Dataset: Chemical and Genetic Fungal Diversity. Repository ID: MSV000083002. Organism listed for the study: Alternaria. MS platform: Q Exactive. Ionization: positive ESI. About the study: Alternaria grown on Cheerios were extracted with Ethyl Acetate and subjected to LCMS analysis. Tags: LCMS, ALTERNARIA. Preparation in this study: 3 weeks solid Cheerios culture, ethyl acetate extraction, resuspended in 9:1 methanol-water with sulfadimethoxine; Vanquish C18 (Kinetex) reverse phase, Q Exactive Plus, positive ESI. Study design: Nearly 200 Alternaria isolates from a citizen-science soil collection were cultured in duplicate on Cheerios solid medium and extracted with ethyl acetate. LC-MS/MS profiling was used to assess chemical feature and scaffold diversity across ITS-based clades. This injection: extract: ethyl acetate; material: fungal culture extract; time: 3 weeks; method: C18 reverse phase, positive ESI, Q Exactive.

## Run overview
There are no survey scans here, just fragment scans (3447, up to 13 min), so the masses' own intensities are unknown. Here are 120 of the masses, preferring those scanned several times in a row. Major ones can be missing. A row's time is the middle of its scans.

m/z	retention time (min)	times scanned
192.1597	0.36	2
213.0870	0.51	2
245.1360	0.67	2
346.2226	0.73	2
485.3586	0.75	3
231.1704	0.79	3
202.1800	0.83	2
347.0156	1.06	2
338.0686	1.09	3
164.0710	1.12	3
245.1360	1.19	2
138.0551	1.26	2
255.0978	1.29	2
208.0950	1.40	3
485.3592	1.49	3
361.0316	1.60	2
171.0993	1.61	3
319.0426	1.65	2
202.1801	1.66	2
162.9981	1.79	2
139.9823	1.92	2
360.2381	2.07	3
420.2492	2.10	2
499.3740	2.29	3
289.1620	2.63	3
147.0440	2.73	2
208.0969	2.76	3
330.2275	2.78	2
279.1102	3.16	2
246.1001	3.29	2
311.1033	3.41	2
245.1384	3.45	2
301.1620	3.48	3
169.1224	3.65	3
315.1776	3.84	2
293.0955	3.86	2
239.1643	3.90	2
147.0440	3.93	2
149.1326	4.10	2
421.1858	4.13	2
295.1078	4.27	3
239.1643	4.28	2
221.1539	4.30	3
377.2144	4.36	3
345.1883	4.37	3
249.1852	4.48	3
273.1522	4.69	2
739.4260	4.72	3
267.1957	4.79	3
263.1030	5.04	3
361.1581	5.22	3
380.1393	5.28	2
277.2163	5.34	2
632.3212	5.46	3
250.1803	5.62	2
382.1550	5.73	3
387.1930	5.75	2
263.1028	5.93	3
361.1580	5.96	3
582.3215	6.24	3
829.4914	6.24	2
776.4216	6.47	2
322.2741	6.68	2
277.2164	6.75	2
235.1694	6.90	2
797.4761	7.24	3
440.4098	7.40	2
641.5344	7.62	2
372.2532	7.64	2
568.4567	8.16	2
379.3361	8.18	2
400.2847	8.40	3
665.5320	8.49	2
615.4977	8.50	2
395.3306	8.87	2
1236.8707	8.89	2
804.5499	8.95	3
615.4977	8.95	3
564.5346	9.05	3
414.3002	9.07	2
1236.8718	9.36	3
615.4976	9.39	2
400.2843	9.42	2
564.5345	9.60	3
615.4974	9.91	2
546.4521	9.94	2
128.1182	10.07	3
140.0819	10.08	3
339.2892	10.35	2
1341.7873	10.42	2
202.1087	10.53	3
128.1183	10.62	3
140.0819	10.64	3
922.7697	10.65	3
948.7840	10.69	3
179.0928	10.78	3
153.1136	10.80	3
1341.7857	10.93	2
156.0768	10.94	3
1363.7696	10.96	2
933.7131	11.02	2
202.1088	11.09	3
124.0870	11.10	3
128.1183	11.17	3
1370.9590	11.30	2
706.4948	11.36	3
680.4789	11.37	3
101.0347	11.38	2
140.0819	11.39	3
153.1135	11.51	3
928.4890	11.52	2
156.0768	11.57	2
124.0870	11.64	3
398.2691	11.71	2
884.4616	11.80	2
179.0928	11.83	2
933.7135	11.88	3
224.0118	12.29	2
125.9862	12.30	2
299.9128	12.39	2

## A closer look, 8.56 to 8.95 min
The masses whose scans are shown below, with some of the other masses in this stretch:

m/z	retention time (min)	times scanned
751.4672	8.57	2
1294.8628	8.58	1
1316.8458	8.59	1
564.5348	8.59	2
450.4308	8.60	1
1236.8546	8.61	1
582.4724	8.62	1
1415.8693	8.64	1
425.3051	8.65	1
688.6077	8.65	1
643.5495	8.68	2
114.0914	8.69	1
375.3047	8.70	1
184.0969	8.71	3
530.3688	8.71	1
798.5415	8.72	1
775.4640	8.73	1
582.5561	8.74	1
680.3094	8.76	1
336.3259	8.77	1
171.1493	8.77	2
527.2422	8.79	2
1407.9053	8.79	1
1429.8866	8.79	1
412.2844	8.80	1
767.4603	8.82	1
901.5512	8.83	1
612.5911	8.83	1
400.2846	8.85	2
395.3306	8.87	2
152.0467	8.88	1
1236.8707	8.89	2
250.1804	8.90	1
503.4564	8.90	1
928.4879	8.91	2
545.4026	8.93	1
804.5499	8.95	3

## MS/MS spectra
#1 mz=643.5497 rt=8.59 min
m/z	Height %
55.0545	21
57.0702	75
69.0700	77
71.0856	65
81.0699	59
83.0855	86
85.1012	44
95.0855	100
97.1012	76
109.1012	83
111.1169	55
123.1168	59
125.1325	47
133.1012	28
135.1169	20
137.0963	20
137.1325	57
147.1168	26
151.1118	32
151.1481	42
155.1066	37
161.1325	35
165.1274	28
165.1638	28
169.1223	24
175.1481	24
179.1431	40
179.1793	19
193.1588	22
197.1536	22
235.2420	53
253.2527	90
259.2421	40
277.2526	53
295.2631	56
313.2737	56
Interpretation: Ion formula C38H75O7+; adduct and structure open. This ion alone may not settle the call.
Peaks:
  55.0545 C4H7+
  57.0702 C4H9+
  69.0700 C5H9+
  71.0856 C5H11+
  81.0699 C6H9+
  83.0855 C6H11+
  85.1012 C6H13+
  95.0855 C7H11+
  97.1012 C7H13+
  109.1012 C8H13+
  111.1169 C8H15+
  123.1168 C9H15+
  125.1325 C9H17+
  133.1012 C10H13+
  135.1169 C10H15+
  137.0963 C9H13O+
  137.1325 C10H17+
  147.1168 C11H15+
  151.1118 C10H15O+
  151.1481 C11H19+
  155.1066 C9H15O2+
  161.1325 C12H17+
  165.1274 C11H17O+
  165.1638 C12H21+
  169.1223 C10H17O2+
  175.1481 C13H19+
  179.1431 C12H19O+
  179.1793 C13H23+
  193.1588 C13H21O+
  197.1536 C12H21O2+
  235.2420 C17H31+
  253.2527 C17H33O+
  259.2421 C19H31+
  277.2526 C19H33O+
  295.2631 C19H35O2+
  313.2737 C19H37O3+

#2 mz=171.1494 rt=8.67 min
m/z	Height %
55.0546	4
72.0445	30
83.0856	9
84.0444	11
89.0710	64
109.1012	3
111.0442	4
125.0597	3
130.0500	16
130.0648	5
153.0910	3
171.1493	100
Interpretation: C9H19N2O+; most likely C9H18N2O as [M+H]+. No structure assigned.
Possible structures for C9H18N2O [M+H]+ (probability):
  3-Cyclohexyl-1,1-dimethylurea, CN(C)C(=O)NC1CCCCC1 (14%)
  something else (86%)
Peaks:
  55.0546 C4H7+
  72.0445 C3H6NO+ (C6H13N lost)
  83.0856 C6H11+ (C3H8N2O lost)
  84.0444 C4H6NO+ (C5H13N lost)
  89.0710 C3H9N2O+ (C6H10 lost)
  109.1012 C8H13+ (CH6N2O lost)
  171.1493 C9H19N2O+ precursor

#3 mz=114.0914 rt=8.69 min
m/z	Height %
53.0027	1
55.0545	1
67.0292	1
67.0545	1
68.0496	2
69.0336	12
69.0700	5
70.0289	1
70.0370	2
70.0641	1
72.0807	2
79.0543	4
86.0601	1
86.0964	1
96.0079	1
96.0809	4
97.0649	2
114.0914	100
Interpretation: Ion formula C6H12NO+; adduct and structure open.
Peaks:
  53.0027 C3HO+
  55.0545 C4H7+ (C2H5NO lost)
  67.0545 C5H7+ (CH5NO lost)
  68.0496 C4H6N+ (C2H6O lost)
  69.0336 C4H5O+ (C2H7N lost)
  69.0700 C5H9+ (CH3NO lost)
  70.0289 C3H4NO+ (C3H8 lost)
  72.0807 C4H10N+ (C2H2O lost)
  79.0543 C6H7+ (H2O + NH3 lost)
  86.0601 C4H8NO+ (C2H4 lost)
  86.0964 C5H12N+ (CO lost)
  96.0809 C6H10N+ (H2O lost)
  97.0649 C6H9O+ (NH3 lost)
  114.0914 C6H12NO+ precursor

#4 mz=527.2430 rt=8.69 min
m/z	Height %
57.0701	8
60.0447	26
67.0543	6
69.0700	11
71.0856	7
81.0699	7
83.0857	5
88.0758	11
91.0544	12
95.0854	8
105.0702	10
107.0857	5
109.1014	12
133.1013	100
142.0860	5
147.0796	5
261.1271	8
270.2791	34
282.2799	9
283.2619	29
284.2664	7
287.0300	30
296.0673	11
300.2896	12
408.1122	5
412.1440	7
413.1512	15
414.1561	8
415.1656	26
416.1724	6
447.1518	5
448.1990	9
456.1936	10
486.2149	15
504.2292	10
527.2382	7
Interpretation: Small ions: 133.1013 C10H13+, 109.1014 C8H13+, 105.0702 C8H9+, 95.0854 C7H11+, 91.0544 C7H7+, 88.0758 C4H10NO+, 83.0857 C6H11+, 81.0699 C6H9+, 71.0856 C5H11+, 69.0700 C5H9+, 67.0543 C5H7+, 60.0447 C2H6NO+, 57.0701 C4H9+. No confident formula. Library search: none.

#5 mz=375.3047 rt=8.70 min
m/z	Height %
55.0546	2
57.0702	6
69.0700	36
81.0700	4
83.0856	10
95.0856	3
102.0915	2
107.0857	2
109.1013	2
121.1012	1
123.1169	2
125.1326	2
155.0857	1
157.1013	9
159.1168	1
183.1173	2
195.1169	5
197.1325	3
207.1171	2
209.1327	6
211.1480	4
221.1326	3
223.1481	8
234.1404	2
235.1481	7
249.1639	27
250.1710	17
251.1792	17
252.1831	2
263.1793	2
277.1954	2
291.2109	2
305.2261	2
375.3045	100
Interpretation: Ion formula C28H39+; adduct and structure open.
Peaks:
  55.0546 C4H7+
  57.0702 C4H9+
  69.0700 C5H9+
  81.0700 C6H9+
  83.0856 C6H11+
  95.0856 C7H11+
  107.0857 C8H11+
  109.1013 C8H13+
  121.1012 C9H13+
  123.1169 C9H15+
  125.1326 C9H17+
  155.0857 C12H11+
  157.1013 C12H13+
  159.1168 C12H15+
  183.1173 C14H15+
  195.1169 C15H15+
  197.1325 C15H17+
  207.1171 C16H15+
  209.1327 C16H17+
  211.1480 C16H19+
  221.1326 C17H17+
  223.1481 C17H19+
  235.1481 C18H19+
  249.1639 C19H21+
  250.1710 C19H22+•
  251.1792 C19H23+
  263.1793 C20H23+
  277.1954 C21H25+ (C7H14 lost)
  291.2109 C22H27+ (C6H12 lost)
  305.2261 C23H29+ (C5H10 lost)
  375.3045 C28H39+ precursor

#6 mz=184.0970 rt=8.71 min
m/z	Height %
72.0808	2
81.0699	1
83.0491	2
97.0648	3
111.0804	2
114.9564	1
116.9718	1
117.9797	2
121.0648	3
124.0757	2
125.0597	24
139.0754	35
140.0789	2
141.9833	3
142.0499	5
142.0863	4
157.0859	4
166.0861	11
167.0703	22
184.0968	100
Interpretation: C9H14NO3+; most likely C9H13NO3 as [M+H]+. No structure assigned.
Possible structures for C9H13NO3 [M+H]+ (probability):
  3-Aipta, CC(=O)C1=C(O)C(C(C)C)NC1=O (15%)
  something else (85%)
Peaks:
  72.0808 C4H10N+
  81.0699 C6H9+
  83.0491 C5H7O+
  97.0648 C6H9O+ (C3H5NO2 lost)
  111.0804 C7H11O+ (C2H3NO2 lost)
  121.0648 C8H9O+ (CH5NO2 lost)
  124.0757 C7H10NO+ (C2H4O2 lost)
  125.0597 C7H9O2+ (C2H5NO lost)
  139.0754 C8H11O2+ (CH3NO lost)
  142.0499 C6H8NO3+ (C3H6 lost)
  142.0863 C7H12NO2+ (C2H2O lost)
  157.0859 C8H13O3+ (HCN lost)
  166.0861 C9H12NO2+ (H2O lost)
  167.0703 C9H11O3+ (NH3 lost)
  184.0968 C9H14NO3+ precursor

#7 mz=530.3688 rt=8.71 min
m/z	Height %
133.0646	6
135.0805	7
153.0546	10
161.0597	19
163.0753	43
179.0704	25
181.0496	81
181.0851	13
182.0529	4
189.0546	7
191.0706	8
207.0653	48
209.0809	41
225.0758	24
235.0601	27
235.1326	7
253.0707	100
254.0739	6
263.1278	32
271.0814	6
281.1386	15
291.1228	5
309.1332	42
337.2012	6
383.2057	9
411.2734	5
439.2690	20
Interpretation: C28H52NO8+; most likely C28H48O8 as [M+NH4]+. No structure assigned.
Peaks:
  133.0646 C9H9O+
  135.0805 C9H11O+
  153.0546 C8H9O3+
  161.0597 C10H9O2+
  163.0753 C10H11O2+
  179.0704 C10H11O3+
  181.0496 C9H9O4+
  181.0851 C10H13O3+
  189.0546 C11H9O3+
  191.0706 C11H11O3+
  207.0653 C11H11O4+
  209.0809 C11H13O4+
  225.0758 C11H13O5+
  235.0601 C12H11O5+
  235.1326 C14H19O3+
  253.0707 C12H13O6+
  263.1278 C15H19O4+
  271.0814 C12H15O7+
  281.1386 C15H21O5+
  291.1228 C16H19O5+
  411.2734 C23H39O6+

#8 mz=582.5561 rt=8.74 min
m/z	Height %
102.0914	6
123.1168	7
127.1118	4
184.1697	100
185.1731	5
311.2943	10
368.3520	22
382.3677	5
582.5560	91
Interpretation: Best ion formula, uncertain: C35H72N3O3+. This scan alone may not settle the call.
Peaks:
  102.0914 C5H12NO+
  123.1168 C9H15+
  127.1118 C8H15O+
  184.1697 C11H22NO+
  311.2943 C20H39O2+
  368.3520 C23H46NO2+
  382.3677 C24H48NO2+
  582.5560 C35H72N3O3+ precursor

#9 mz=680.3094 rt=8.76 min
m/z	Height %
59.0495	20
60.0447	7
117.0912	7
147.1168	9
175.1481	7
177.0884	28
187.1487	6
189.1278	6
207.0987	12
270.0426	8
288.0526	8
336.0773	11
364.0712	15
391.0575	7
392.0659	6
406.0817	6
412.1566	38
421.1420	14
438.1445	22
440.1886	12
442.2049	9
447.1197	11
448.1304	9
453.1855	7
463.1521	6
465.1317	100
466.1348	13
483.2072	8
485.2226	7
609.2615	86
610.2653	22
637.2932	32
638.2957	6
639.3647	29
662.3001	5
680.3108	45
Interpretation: Small ions: 147.1168 C11H15+, 117.0912 C6H13O2+, 60.0447 C2H6NO+, 59.0495 C3H7O+. No confident formula. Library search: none.

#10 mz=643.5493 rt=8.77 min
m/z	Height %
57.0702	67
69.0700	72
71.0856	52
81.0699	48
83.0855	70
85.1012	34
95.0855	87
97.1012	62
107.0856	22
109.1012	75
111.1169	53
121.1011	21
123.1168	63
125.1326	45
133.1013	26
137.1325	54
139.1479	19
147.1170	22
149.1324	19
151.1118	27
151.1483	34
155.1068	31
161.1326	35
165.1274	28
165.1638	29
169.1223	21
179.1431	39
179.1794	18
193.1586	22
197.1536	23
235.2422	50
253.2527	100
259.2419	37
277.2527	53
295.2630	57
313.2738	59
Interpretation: Small ions: 169.1223 C10H17O2+, 165.1638 C12H21+, 165.1274 C11H17O+, 161.1326 C12H17+, 155.1068 C9H15O2+, 151.1483 C11H19+, 151.1118 C10H15O+, 149.1324 C11H17+, 147.1170 C11H15+, 139.1479 C10H19+, 137.1325 C10H17+, 133.1013 C10H13+, 125.1326 C9H17+, 123.1168 C9H15+, 121.1011 C9H13+, 111.1169 C8H15+, 109.1012 C8H13+, 107.0856 C8H11+, 97.1012 C7H13+, 95.0855 C7H11+, 85.1012 C6H13+, 83.0855 C6H11+, 81.0699 C6H9+, 71.0856 C5H11+, 69.0700 C5H9+, 57.0702 C4H9+. Tentative formulas, best first: C38H75O7+ 0.45. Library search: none.

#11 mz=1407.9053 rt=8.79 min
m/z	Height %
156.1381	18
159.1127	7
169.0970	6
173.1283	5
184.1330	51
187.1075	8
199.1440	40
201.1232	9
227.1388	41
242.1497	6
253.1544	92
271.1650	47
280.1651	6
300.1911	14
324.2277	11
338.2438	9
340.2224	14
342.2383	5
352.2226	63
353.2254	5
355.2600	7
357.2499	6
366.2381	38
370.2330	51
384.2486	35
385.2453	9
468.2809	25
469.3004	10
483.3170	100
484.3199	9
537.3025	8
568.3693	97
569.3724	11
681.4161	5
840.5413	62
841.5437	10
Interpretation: Small ions: 169.0970 C8H13N2O2+, 159.1127 C7H15N2O2+, 156.1381 C9H18NO+. No confident formula. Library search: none.

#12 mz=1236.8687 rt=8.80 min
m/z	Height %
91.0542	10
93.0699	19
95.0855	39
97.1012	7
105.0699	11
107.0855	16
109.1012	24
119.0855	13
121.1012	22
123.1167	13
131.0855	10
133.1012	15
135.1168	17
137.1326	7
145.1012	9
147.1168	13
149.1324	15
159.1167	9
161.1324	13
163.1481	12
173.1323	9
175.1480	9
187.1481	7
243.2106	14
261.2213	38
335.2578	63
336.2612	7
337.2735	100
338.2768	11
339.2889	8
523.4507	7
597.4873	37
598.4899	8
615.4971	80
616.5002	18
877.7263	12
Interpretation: Small ions: 173.1323 C13H17+, 163.1481 C12H19+, 161.1324 C12H17+, 159.1167 C12H15+, 149.1324 C11H17+, 147.1168 C11H15+, 145.1012 C11H13+, 137.1326 C10H17+, 135.1168 C10H15+, 133.1012 C10H13+, 131.0855 C10H11+, 123.1167 C9H15+, 121.1012 C9H13+, 119.0855 C9H11+, 109.1012 C8H13+, 107.0855 C8H11+, 105.0699 C8H9+, 97.1012 C7H13+, 95.0855 C7H11+, 93.0699 C7H9+, 91.0542 C7H7+. No confident formula. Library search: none.

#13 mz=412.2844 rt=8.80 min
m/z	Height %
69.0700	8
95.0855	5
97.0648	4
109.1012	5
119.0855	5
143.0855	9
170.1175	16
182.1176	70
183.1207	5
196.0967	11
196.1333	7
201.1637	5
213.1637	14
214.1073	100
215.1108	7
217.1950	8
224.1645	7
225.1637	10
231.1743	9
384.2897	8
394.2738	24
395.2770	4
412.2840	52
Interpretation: Ion formula C26H38NO3+; adduct and structure open. Class: Prenol lipids.
Peaks:
  69.0700 C5H9+
  95.0855 C7H11+
  97.0648 C6H9O+
  109.1012 C8H13+
  119.0855 C9H11+
  143.0855 C11H11+
  170.1175 C9H16NO2+
  182.1176 C10H16NO2+
  196.0967 C10H14NO3+
  196.1333 C11H18NO2+
  201.1637 C15H21+
  213.1637 C16H21+
  217.1950 C16H25+
  224.1645 C13H22NO2+
  225.1637 C17H21+
  231.1743 C16H23O+
  384.2897 C25H38NO2+ (CO lost)
  394.2738 C26H36NO2+ (H2O lost)
  412.2840 C26H38NO3+ precursor

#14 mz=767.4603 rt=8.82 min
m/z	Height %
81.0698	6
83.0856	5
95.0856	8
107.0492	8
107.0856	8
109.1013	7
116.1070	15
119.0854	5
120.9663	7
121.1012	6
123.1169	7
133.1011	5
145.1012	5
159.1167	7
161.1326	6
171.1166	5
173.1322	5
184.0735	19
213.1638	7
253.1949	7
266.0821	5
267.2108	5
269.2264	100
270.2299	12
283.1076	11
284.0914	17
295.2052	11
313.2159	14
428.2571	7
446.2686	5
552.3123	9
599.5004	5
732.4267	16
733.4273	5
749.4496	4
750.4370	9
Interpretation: Small ions: 161.1326 C12H17+, 159.1167 C12H15+, 145.1012 C11H13+, 123.1169 C9H15+, 121.1012 C9H13+, 116.1070 C6H14NO+, 109.1013 C8H13+, 107.0856 C8H11+, 107.0492 C7H7O+, 95.0856 C7H11+, 83.0856 C6H11+, 81.0698 C6H9+. No confident formula. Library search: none.

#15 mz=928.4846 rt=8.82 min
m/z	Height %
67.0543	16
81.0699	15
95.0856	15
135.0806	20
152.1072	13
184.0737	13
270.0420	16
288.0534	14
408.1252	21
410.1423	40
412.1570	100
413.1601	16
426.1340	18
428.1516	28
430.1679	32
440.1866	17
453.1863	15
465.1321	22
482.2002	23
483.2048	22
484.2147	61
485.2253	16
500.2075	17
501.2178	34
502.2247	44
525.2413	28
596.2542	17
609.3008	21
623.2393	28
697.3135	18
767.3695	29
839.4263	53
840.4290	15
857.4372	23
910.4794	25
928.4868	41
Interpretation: Best ion formula, uncertain: C44H75NNaO18+. This ion alone may not settle the call.
Peaks:
  67.0543 C5H7+
  81.0699 C6H9+
  95.0856 C7H11+
  135.0806 C9H11O+
  152.1072 C9H14NO+
  410.1423 C17H25NNaO9+
  412.1570 C17H27NNaO9+
  426.1340 C26H20NO5+
  428.1516 C17H27NNaO10+
  430.1679 C17H29NNaO10+
  453.1863 C33H25O2+
  482.2002 C21H33NNaO10+
  483.2048 C18H36NaO13+
  484.2147 C21H35NNaO10+
  500.2075 C30H30NO6+
  502.2247 C21H37NNaO11+
  525.2413 C22H39NO13+•
  609.3008 C27H47NO14+•
  623.2393 C24H42NNaO16+•
  839.4263 C40H66NNaO16+•
  857.4372 C40H68NNaO17+•
  910.4794 C44H73NNaO17+ (H2O lost)
  928.4868 C44H75NNaO18+ precursor

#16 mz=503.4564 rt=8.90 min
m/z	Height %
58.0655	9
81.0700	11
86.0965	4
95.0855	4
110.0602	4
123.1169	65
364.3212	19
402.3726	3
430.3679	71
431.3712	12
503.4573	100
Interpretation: Small ions: 123.1169 C9H15+, 110.0602 C6H8NO+, 95.0855 C7H11+, 86.0965 C5H12N+, 81.0700 C6H9+, 58.0655 C3H8N+. Tentative formulas, best first: C32H59N2O2+ 0.15. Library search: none.

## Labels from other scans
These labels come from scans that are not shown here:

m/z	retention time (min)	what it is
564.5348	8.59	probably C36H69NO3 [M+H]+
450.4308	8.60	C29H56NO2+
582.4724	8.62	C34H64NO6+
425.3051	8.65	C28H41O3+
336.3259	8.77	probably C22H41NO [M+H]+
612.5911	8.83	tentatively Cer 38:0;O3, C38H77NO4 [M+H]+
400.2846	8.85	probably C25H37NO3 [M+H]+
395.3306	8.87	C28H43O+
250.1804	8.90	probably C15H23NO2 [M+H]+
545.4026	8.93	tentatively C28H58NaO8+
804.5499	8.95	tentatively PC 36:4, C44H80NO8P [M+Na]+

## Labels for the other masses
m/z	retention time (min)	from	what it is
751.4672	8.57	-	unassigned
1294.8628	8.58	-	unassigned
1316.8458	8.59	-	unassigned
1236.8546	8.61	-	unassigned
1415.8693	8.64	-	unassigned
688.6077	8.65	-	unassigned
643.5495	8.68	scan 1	probably C38H75O7+
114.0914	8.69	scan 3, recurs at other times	C6H12NO+ (perhaps background, or a peak's tail)
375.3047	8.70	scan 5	C28H39+
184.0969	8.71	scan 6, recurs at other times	probably C9H13NO3 [M+H]+ (perhaps background, or a peak's tail)
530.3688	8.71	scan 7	probably C28H48O8 [M+NH4]+
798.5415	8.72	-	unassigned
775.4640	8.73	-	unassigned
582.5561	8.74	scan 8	tentatively C35H72N3O3+
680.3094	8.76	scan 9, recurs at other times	unassigned (perhaps background, or a peak's tail)
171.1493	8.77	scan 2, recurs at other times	probably C9H18N2O [M+H]+ (perhaps background, or a peak's tail)
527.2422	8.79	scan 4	unassigned
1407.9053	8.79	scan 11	unassigned
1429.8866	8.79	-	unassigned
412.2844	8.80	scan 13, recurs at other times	C26H38NO3+ (perhaps background, or a peak's tail)
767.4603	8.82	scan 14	unassigned
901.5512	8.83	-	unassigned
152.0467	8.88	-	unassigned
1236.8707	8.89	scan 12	unassigned
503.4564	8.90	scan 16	unassigned
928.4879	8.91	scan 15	tentatively C44H75NNaO18+